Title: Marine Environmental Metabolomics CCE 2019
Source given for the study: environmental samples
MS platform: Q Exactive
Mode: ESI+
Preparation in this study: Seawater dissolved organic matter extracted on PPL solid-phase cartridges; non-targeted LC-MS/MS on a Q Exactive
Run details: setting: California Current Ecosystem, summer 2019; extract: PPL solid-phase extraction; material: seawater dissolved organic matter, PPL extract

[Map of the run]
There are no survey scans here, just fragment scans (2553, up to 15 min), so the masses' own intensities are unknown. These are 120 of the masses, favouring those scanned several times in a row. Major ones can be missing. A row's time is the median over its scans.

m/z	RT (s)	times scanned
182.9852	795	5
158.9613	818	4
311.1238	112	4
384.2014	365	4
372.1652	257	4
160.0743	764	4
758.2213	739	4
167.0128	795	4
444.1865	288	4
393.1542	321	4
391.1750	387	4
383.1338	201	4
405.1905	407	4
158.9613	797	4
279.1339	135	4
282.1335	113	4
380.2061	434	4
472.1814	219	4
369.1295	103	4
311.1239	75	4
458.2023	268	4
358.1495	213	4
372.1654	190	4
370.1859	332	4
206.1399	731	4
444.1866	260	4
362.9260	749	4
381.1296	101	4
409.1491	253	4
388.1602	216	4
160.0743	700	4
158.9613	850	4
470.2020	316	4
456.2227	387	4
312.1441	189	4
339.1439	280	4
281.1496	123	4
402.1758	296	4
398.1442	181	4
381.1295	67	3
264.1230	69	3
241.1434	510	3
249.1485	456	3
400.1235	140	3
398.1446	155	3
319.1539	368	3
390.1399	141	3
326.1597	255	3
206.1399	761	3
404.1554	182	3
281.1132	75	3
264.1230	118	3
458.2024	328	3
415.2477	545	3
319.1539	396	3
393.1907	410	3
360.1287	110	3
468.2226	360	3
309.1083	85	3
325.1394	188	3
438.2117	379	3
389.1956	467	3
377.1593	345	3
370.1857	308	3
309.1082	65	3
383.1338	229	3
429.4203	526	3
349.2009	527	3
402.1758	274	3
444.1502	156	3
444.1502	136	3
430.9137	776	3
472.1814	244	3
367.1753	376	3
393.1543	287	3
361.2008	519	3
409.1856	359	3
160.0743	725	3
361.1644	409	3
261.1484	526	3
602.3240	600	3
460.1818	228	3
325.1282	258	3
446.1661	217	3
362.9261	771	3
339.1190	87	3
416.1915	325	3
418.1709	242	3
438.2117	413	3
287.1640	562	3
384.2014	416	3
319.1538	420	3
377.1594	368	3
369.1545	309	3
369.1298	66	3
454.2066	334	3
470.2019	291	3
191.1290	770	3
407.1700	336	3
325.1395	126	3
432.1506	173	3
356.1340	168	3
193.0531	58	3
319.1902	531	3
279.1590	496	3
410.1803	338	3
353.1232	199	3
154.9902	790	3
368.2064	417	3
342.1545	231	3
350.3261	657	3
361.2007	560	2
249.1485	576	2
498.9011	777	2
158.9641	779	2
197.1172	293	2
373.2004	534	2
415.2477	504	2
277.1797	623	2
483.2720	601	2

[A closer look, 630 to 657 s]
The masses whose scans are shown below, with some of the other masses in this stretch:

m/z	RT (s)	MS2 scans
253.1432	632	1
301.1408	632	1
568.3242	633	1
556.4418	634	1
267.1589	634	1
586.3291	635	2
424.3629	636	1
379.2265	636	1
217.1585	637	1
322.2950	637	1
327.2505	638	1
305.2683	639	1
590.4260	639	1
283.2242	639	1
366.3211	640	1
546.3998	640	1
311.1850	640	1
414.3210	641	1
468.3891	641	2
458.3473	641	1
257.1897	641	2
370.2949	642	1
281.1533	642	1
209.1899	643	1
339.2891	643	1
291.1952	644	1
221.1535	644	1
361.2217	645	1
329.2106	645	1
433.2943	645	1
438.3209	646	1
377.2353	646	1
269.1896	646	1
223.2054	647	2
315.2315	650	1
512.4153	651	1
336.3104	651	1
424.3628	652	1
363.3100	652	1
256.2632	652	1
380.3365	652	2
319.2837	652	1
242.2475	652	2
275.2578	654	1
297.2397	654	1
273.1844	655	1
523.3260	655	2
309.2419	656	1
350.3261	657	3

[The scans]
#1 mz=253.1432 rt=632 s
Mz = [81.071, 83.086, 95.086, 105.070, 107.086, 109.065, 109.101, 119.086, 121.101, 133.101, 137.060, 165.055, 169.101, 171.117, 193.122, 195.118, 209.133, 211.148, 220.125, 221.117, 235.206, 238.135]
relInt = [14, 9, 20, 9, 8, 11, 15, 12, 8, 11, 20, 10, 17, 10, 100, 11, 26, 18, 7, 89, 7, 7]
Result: C14H21O4+; most likely C14H20O4 as [M+H]+. No structure assigned. This scan alone may not settle the call. Confidence 0.75.
Annotated peaks: 81.071 = C6H9+ | 83.086 = C6H11+ | 95.086 = C7H11+ | 105.070 = C8H9+ | 107.086 = C8H11+ | 109.065 = C7H9O+ | 109.101 = C8H13+ | 119.086 = C9H11+ | 121.101 = C9H13+ | 137.060 = C8H9O2+ | 165.055 = C9H9O3+ | 169.101 = C13H13+ | 171.117 = C13H15+ | 193.122 = C12H17O2+ | 221.117 = C13H17O3+

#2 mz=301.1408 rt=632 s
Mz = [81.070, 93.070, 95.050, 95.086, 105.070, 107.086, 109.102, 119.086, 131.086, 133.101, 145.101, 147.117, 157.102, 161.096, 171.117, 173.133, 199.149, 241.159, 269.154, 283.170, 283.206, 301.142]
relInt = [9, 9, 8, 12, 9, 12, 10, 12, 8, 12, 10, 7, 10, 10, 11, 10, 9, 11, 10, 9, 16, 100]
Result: C16H22NaO4+; most likely C16H22O4 as [M+Na]+. No structure assigned. Confidence 0.87.
Annotated peaks: 81.070 = C6H9+ | 93.070 = C7H9+ | 95.050 = C6H7O+ | 95.086 = C7H11+ | 105.070 = C8H9+ | 107.086 = C8H11+ | 109.102 = C8H13+ | 119.086 = C9H11+ | 131.086 = C10H11+ | 147.117 = C11H15+ | 161.096 = C11H13O+ | 171.117 = C13H15+ | 173.133 = C13H17+ | 199.149 = C15H19+ | 301.142 = C16H22NaO4+ (precursor)

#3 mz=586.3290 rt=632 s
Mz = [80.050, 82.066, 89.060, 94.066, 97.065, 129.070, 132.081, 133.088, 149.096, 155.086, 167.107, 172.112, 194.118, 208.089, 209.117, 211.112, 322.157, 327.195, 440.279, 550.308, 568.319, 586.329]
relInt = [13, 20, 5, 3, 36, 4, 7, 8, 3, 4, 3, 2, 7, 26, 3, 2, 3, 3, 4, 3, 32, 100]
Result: By mass alone: 155.086 C12H11+, 149.096 C10H13O+, 132.081 C9H10N+, 129.070 C10H9+, 97.065 C6H9O+, 94.066 C6H8N+, 89.060 C4H9O2+, 82.066 C5H8N+, 80.050 C5H6N+.

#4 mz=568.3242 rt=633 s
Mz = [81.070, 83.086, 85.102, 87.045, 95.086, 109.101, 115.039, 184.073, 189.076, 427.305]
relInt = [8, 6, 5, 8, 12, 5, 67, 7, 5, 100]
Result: Composition C26H51NO10P+; not identified further. Confidence 1.00. Likely class: Glycerophospholipids.
Annotated peaks: 81.070 = C6H9+ | 83.086 = C6H11+ | 85.102 = C6H13+ | 87.045 = C4H7O2+ | 95.086 = C7H11+ | 109.101 = C8H13+ | 115.039 = C5H7O3+ | 184.073 = C5H15NO4P+ | 189.076 = C8H13O5+ | 427.305 = C24H43O6+

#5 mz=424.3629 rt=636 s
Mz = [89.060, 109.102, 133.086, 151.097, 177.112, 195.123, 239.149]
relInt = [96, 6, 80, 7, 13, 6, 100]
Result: [M+NH4]+ of C22H46O6; probably Laureth-5, CCCCCCCCCCCCOCCOCCOCCOCCOCCO or a near isomer. Confidence 0.78. Likely class: Organooxygen compounds.
Annotated peaks: 109.102 = C8H13+ | 151.097 = C6H15O4+ | 195.123 = C8H19O5+ | 239.149 = C10H23O6+

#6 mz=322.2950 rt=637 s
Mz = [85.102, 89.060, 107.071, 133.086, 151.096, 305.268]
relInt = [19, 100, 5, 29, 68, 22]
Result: [M+NH4]+ of C17H36O4; a weak lead is 2-[2-(2-undecoxyethoxy)ethoxy]ethanol, CCCCCCCCCCCOCCOCCOCCO or something close to it. Confidence 0.69. Likely class: Organooxygen compounds.
Annotated peaks: 85.102 = C6H13+ | 107.071 = C4H11O3+ | 151.096 = C6H15O4+

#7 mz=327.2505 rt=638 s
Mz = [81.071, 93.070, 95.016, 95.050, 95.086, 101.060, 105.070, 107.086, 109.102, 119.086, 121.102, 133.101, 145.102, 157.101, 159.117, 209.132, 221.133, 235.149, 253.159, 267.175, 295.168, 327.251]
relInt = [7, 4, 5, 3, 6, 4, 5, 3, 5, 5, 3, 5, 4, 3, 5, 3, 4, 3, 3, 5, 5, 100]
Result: Comes out with scan 6, and the two masses fit one molecule, C17H36O4, as [M+NH4]+ there and [M+Na]+ here. That would make the ion C17H36NaO4+.

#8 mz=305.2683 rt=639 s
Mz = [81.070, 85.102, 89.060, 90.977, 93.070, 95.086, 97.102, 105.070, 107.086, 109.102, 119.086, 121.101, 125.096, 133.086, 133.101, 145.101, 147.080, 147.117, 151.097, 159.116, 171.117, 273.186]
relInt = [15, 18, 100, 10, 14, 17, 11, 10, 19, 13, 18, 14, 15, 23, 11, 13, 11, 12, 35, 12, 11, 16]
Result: Comes out with scan 6, and together they fit one molecule, C17H36O4, as [M+NH4]+ there and [M+H]+ here. The ion is then C17H37O4+.
Possible structures for C17H36O4 [M+H]+ (probability): 2-[2-(2-undecoxyethoxy)ethoxy]ethanol, CCCCCCCCCCCOCCOCCOCCO 24% | something else 76%
Annotated peaks: 81.070 = C6H9+ | 85.102 = C6H13+ | 93.070 = C7H9+ | 95.086 = C7H11+ | 97.102 = C7H13+ | 105.070 = C8H9+ | 107.086 = C8H11+ | 109.102 = C8H13+ | 119.086 = C9H11+ | 121.101 = C9H13+ | 125.096 = C8H13O+ | 147.117 = C11H15+ | 151.097 = C6H15O4+

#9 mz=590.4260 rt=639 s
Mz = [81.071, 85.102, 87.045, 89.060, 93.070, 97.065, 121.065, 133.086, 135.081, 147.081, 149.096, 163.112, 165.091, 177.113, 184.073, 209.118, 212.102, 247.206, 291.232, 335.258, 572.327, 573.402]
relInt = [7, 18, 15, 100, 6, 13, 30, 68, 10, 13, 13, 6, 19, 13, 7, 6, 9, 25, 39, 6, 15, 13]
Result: [M+NH4]+ of C31H56O9; a weak lead is CCCCCCCCCc1ccc(OCCOCCOCCOCCOCCOCCOCCOCCO)cc1 or something close to it. Confidence 0.52. Likely class: Phenol ethers.
Possible structures for C31H56O9 [M+NH4]+ (probability): CCCCCCCCCc1ccc(OCCOCCOCCOCCOCCOCCOCCOCCO)cc1 30% | CCCCCCC(C)(C)c1ccc(OCCOCCOCCOCCOCCOCCOCCOCCO)cc1 20% | something else 50%
Annotated peaks: 81.071 = C6H9+ | 85.102 = C6H13+ | 87.045 = C4H7O2+ | 93.070 = C7H9+ | 97.065 = C6H9O+ | 121.065 = C8H9O+ | 135.081 = C9H11O+ | 147.081 = C10H11O+ | 149.096 = C10H13O+ | 163.112 = C11H15O+ | 165.091 = C10H13O2+ | 209.118 = C12H17O3+ | 247.206 = C17H27O+ | 291.232 = C19H31O2+ | 573.402 = C31H57O9+

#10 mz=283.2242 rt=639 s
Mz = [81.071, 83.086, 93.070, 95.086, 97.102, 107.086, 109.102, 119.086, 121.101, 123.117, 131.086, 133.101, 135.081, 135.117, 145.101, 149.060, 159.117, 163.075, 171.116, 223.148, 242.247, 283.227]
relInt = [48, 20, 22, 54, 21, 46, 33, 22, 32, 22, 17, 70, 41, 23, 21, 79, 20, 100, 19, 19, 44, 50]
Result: Ion formula probably C17H31O3+. Confidence 0.64.
Annotated peaks: 81.071 = C6H9+ | 83.086 = C6H11+ | 93.070 = C7H9+ | 95.086 = C7H11+ | 97.102 = C7H13+ | 107.086 = C8H11+ | 109.102 = C8H13+ | 119.086 = C9H11+ | 121.101 = C9H13+ | 123.117 = C9H15+ | 131.086 = C10H11+ | 135.081 = C9H11O+ | 135.117 = C10H15+ | 283.227 = C17H31O3+ (precursor)

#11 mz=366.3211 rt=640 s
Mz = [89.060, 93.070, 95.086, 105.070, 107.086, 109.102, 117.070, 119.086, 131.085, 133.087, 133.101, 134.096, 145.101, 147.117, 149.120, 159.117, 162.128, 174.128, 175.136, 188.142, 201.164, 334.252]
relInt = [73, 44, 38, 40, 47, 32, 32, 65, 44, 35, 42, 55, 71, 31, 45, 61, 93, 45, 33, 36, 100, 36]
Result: Composition C19H44NO5+; not identified further. Confidence 0.97. Likely class: Organooxygen compounds. This scan alone may not settle the call.
Annotated peaks: 93.070 = C7H9+ | 95.086 = C7H11+ | 105.070 = C8H9+ | 107.086 = C8H11+ | 109.102 = C8H13+ | 117.070 = C9H9+ | 119.086 = C9H11+ | 131.085 = C10H11+ | 147.117 = C11H15+ | 159.117 = C12H15+ | 162.128 = C11H16N+ | 201.164 = C15H21+

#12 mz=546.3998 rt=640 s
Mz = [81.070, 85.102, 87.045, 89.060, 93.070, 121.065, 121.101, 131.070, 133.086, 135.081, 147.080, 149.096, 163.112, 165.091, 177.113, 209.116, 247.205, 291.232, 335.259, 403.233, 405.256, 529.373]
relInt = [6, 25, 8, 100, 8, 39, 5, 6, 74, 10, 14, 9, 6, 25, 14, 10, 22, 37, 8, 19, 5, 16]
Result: [M+NH4]+ of C29H52O8; a weak lead is CCCCCCCCCc1ccc(OCCOCCOCCOCCOCCOCCOCCO)cc1 or something close to it. Confidence 0.52. Likely class: Benzene and substituted derivatives.
Possible structures for C29H52O8 [M+NH4]+ (probability): CCCCCCCCCc1ccc(OCCOCCOCCOCCOCCOCCOCCO)cc1 22% | CCCCCCC(C)(C)c1ccc(OCCOCCOCCOCCOCCOCCOCCO)cc1 18% | something else 60%
Annotated peaks: 81.070 = C6H9+ | 85.102 = C6H13+ | 87.045 = C4H7O2+ | 93.070 = C7H9+ | 121.065 = C8H9O+ | 121.101 = C9H13+ | 131.070 = C6H11O3+ | 135.081 = C9H11O+ | 147.080 = C10H11O+ | 149.096 = C10H13O+ | 163.112 = C11H15O+ | 165.091 = C10H13O2+ | 291.232 = C19H31O2+ | 403.233 = C20H35O8+ | 529.373 = C29H53O8+

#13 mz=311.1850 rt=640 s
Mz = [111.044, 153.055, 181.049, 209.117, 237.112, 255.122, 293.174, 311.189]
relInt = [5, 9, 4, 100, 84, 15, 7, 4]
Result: C17H27O5+; most likely C17H26O5 as [M+H]+. No structure assigned. Confidence 0.83.
Annotated peaks: 111.044 = C6H7O2+ | 153.055 = C8H9O3+ | 181.049 = C9H9O4+ | 209.117 = C12H17O3+ | 237.112 = C13H17O4+ | 255.122 = C13H19O5+ | 311.189 = C17H27O5+ (precursor)

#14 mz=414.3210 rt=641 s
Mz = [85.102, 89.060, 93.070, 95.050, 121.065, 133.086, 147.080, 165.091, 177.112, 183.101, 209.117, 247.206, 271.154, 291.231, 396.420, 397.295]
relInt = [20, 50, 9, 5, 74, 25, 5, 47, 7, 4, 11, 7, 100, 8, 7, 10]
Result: C23H44NO5+; most likely C23H40O5 as [M+NH4]+. No structure assigned. Confidence 1.00.
Annotated peaks: 85.102 = C6H13+ | 93.070 = C7H9+ | 95.050 = C6H7O+ | 121.065 = C8H9O+ | 147.080 = C10H11O+ | 165.091 = C10H13O2+ | 209.117 = C12H17O3+ | 271.154 = C14H23O5+ | 397.295 = C23H41O5+

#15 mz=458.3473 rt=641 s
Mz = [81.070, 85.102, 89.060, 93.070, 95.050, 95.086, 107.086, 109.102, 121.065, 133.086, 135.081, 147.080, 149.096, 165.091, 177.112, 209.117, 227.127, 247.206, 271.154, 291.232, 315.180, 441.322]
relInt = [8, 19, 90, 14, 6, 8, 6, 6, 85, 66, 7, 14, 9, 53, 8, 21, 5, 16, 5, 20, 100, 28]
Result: Composition C25H48NO6+; not identified further. Confidence 1.00. Likely class: Benzene and substituted derivatives.
Annotated peaks: 81.070 = C6H9+ | 85.102 = C6H13+ | 93.070 = C7H9+ | 95.050 = C6H7O+ | 95.086 = C7H11+ | 107.086 = C8H11+ | 109.102 = C8H13+ | 121.065 = C8H9O+ | 135.081 = C9H11O+ | 147.080 = C10H11O+ | 149.096 = C10H13O+ | 165.091 = C10H13O2+ | 209.117 = C12H17O3+ | 247.206 = C17H27O+ | 271.154 = C14H23O5+ | 441.322 = C25H45O6+

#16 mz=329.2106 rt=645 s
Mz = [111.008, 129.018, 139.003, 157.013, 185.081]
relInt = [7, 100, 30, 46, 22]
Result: Composition C21H29O3+; not identified further. This scan alone may not settle the call. Much of the strong signal is not assigned to this ion.

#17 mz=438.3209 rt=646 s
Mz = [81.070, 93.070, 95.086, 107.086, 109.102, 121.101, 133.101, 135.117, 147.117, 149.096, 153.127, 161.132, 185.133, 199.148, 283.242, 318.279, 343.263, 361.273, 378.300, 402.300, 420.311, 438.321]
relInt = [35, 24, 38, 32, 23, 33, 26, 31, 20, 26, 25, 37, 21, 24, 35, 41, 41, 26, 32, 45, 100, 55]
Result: Composition C25H44NO5+; not identified further. Confidence 0.99.
Annotated peaks: 81.070 = C6H9+ | 93.070 = C7H9+ | 95.086 = C7H11+ | 107.086 = C8H11+ | 109.102 = C8H13+ | 121.101 = C9H13+ | 135.117 = C10H15+ | 147.117 = C11H15+ | 149.096 = C10H13O+ | 153.127 = C10H17O+ | 161.132 = C12H17+ | 185.133 = C14H17+ | 199.148 = C15H19+ | 318.279 = C21H36NO+ | 343.263 = C23H35O2+ | 438.321 = C25H44NO5+ (precursor)

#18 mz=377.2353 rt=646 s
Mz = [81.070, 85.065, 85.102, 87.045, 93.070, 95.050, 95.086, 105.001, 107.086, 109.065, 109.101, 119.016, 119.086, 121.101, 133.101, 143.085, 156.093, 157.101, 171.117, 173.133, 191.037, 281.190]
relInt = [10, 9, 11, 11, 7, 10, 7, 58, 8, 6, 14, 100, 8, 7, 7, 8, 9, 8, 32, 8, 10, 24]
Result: C19H37O5S+; most likely C19H36O5S as [M+H]+. No structure assigned. This scan alone may not settle the call. Confidence 0.86.
Annotated peaks: 81.070 = C6H9+ | 85.065 = C5H9O+ | 85.102 = C6H13+ | 87.045 = C4H7O2+ | 93.070 = C7H9+ | 95.050 = C6H7O+ | 95.086 = C7H11+ | 105.001 = C3H5O2S+ | 107.086 = C8H11+ | 109.065 = C7H9O+ | 109.101 = C8H13+ | 119.016 = C4H7O2S+ | 119.086 = C9H11+ | 121.101 = C9H13+ | 143.085 = C11H11+ | 171.117 = C13H15+ | 173.133 = C13H17+ | 191.037 = C7H11O4S+

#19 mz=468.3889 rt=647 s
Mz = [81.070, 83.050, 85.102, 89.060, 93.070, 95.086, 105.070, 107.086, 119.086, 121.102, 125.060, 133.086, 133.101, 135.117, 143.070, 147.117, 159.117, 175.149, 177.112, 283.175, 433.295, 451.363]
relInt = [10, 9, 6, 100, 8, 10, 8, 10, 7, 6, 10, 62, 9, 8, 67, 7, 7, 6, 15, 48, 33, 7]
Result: [M+NH4]+ of C24H50O7; a weak lead is Hexaethylene glycol monododecyl ether, CCCCCCCCCCCCOCCOCCOCCOCCOCCOCCO or something close to it. Confidence 0.51.
Possible structures for C24H50O7 [M+NH4]+ (probability): Hexaethylene glycol monododecyl ether, CCCCCCCCCCCCOCCOCCOCCOCCOCCOCCO 22% | something else 78%
Annotated peaks: 81.070 = C6H9+ | 83.050 = C5H7O+ | 85.102 = C6H13+ | 93.070 = C7H9+ | 95.086 = C7H11+ | 105.070 = C8H9+ | 107.086 = C8H11+ | 119.086 = C9H11+ | 121.102 = C9H13+ | 125.060 = C7H9O2+ | 135.117 = C10H15+ | 143.070 = C7H11O3+ | 147.117 = C11H15+ | 159.117 = C12H15+ | 175.149 = C13H19+ | 283.175 = C12H27O7+ | 451.363 = C24H51O7+

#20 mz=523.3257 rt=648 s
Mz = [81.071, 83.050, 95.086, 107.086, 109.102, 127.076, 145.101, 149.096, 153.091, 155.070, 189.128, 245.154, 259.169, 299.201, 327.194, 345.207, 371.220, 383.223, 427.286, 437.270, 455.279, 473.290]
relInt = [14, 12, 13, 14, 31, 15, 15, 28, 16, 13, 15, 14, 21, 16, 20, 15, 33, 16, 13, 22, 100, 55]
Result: C29H47O8+; most likely C29H46O8 as [M+H]+. No structure assigned. Confidence 0.85.
Annotated peaks: 81.071 = C6H9+ | 83.050 = C5H7O+ | 95.086 = C7H11+ | 107.086 = C8H11+ | 109.102 = C8H13+ | 127.076 = C7H11O2+ | 149.096 = C10H13O+ | 153.091 = C9H13O2+ | 155.070 = C8H11O3+ | 189.128 = C13H17O+ | 245.154 = C16H21O2+ | 259.169 = C17H23O2+ | 299.201 = C20H27O2+ | 345.207 = C21H29O4+ | 427.286 = C27H39O4+ | 437.270 = C28H37O4+ | 455.279 = C28H39O5+ | 473.290 = C28H41O6+

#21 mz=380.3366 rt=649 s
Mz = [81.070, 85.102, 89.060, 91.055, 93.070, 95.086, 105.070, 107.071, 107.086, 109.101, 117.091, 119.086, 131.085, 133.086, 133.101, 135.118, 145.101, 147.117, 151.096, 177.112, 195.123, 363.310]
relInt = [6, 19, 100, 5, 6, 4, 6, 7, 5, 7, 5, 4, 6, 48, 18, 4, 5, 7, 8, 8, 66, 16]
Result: [M+NH4]+ of C20H42O5; probably 3,6,9,12-Tetraoxatetracosan-1-ol, CCCCCCCCCCCCOCCOCCOCCOCCO or a near isomer. Confidence 0.79.
Annotated peaks: 81.070 = C6H9+ | 85.102 = C6H13+ | 91.055 = C7H7+ | 93.070 = C7H9+ | 95.086 = C7H11+ | 105.070 = C8H9+ | 107.071 = C4H11O3+ | 107.086 = C8H11+ | 109.101 = C8H13+ | 117.091 = C6H13O2+ | 119.086 = C9H11+ | 131.085 = C10H11+ | 135.118 = C10H15+ | 147.117 = C11H15+ | 151.096 = C6H15O4+ | 195.123 = C8H19O5+

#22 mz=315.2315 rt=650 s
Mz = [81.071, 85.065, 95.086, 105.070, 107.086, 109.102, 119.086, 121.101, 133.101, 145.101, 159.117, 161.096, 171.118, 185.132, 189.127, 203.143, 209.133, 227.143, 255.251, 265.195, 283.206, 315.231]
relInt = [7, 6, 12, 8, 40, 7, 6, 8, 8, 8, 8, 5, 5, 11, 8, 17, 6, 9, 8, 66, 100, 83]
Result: Composition C21H31O2+; not identified further. Confidence 1.00.
Annotated peaks: 81.071 = C6H9+ | 85.065 = C5H9O+ | 95.086 = C7H11+ | 105.070 = C8H9+ | 107.086 = C8H11+ | 109.102 = C8H13+ | 119.086 = C9H11+ | 121.101 = C9H13+ | 159.117 = C12H15+ | 161.096 = C11H13O+ | 171.118 = C13H15+ | 185.132 = C14H17+ | 189.127 = C13H17O+ | 203.143 = C14H19O+ | 227.143 = C16H19O+ | 265.195 = C20H25+ | 283.206 = C20H27O+ | 315.231 = C21H31O2+ (precursor)

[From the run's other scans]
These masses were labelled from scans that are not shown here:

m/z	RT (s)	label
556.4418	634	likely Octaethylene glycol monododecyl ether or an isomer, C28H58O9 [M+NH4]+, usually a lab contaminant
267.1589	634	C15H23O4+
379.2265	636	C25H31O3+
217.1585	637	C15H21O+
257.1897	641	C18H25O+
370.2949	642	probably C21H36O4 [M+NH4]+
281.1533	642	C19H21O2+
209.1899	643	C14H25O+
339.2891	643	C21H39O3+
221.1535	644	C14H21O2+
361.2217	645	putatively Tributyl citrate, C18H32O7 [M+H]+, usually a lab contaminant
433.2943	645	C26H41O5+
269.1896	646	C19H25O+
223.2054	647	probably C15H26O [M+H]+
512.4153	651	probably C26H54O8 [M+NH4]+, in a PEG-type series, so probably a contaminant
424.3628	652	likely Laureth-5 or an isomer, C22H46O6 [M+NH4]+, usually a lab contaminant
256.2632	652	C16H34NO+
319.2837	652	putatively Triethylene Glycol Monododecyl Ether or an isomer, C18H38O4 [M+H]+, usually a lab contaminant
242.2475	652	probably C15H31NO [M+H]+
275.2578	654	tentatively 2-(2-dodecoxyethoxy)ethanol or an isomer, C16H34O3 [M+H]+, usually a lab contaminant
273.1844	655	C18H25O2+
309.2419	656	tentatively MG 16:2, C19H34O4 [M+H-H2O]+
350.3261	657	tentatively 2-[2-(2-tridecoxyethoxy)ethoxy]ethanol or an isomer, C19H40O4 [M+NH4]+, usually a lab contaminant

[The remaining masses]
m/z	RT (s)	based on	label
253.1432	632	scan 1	probably C14H20O4 [M+H]+
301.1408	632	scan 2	probably C16H22O4 [M+Na]+
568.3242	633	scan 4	C26H51NO10P+
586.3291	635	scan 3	no label
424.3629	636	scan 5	likely Laureth-5 or an isomer, C22H46O6 [M+NH4]+, usually a lab contaminant
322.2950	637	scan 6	tentatively 2-[2-(2-undecoxyethoxy)ethoxy]ethanol or an isomer, C17H36O4 [M+NH4]+, usually a lab contaminant
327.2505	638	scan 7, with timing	probably [M+Na]+ of the molecule that gives 322.2950 (tentatively 2-[2-(2-undecoxyethoxy)ethoxy]ethanol or an isomer), usually a lab contaminant
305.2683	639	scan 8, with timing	probably [M+H]+ of the molecule that gives 322.2950 (tentatively 2-[2-(2-undecoxyethoxy)ethoxy]ethanol or an isomer), usually a lab contaminant
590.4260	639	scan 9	tentatively CCCCCCCCCc1ccc(OCCOCCOCCOCCOCCOCCOCCOCCO)cc1 or an isomer, C31H56O9 [M+NH4]+, usually a lab contaminant
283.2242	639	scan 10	tentatively C17H31O3+
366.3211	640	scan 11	probably C19H44NO5+
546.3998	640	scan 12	tentatively CCCCCCCCCc1ccc(OCCOCCOCCOCCOCCOCCOCCO)cc1 or an isomer, C29H52O8 [M+NH4]+, usually a lab contaminant
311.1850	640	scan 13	probably C17H26O5 [M+H]+
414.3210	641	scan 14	probably C23H40O5 [M+NH4]+
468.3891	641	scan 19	tentatively Hexaethylene glycol monododecyl ether or an isomer, C24H50O7 [M+NH4]+, usually a lab contaminant
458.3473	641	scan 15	C25H48NO6+
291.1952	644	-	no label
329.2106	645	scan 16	probably C21H29O3+ (the spectrum may be mixed)
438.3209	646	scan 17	C25H44NO5+
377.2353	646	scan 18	probably C19H36O5S [M+H]+
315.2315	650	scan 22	C21H31O2+
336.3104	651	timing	probably [M+NH4]+ of the molecule that gives 319.2837 (putatively Triethylene Glycol Monododecyl Ether or an isomer), usually a lab contaminant
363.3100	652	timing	probably [M+H]+ of the molecule that gives 380.3365 (likely 3,6,9,12-Tetraoxatetracosan-1-ol or an isomer), usually a lab contaminant
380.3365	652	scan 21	likely 3,6,9,12-Tetraoxatetracosan-1-ol or an isomer, C20H42O5 [M+NH4]+, usually a lab contaminant
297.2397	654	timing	probably [M+Na]+ of the molecule that gives 275.2578 (tentatively 2-(2-dodecoxyethoxy)ethanol or an isomer), usually a lab contaminant
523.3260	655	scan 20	probably C29H46O8 [M+H]+

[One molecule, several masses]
- At 637 s, 3 masses probably come from one molecule, tentatively 2-[2-(2-undecoxyethoxy)ethoxy]ethanol or an isomer (C17H36O4), usually a lab contaminant: 322.2950 [M+NH4]+, 305.2683 [M+H]+ and 327.2505 [M+Na]+.
- At 652 s, 2 masses probably come from one molecule, likely 3,6,9,12-Tetraoxatetracosan-1-ol or an isomer (C20H42O5), usually a lab contaminant: 380.3365 [M+NH4]+ and 363.3100 [M+H]+.
- At 652 s, 2 masses probably come from one molecule, putatively Triethylene Glycol Monododecyl Ether or an isomer (C18H38O4), usually a lab contaminant: 319.2837 [M+H]+ and 336.3104 [M+NH4]+.
- At 654 s, 2 masses probably come from one molecule, tentatively 2-(2-dodecoxyethoxy)ethanol or an isomer (C16H34O3), usually a lab contaminant: 275.2578 [M+H]+ and 297.2397 [M+Na]+.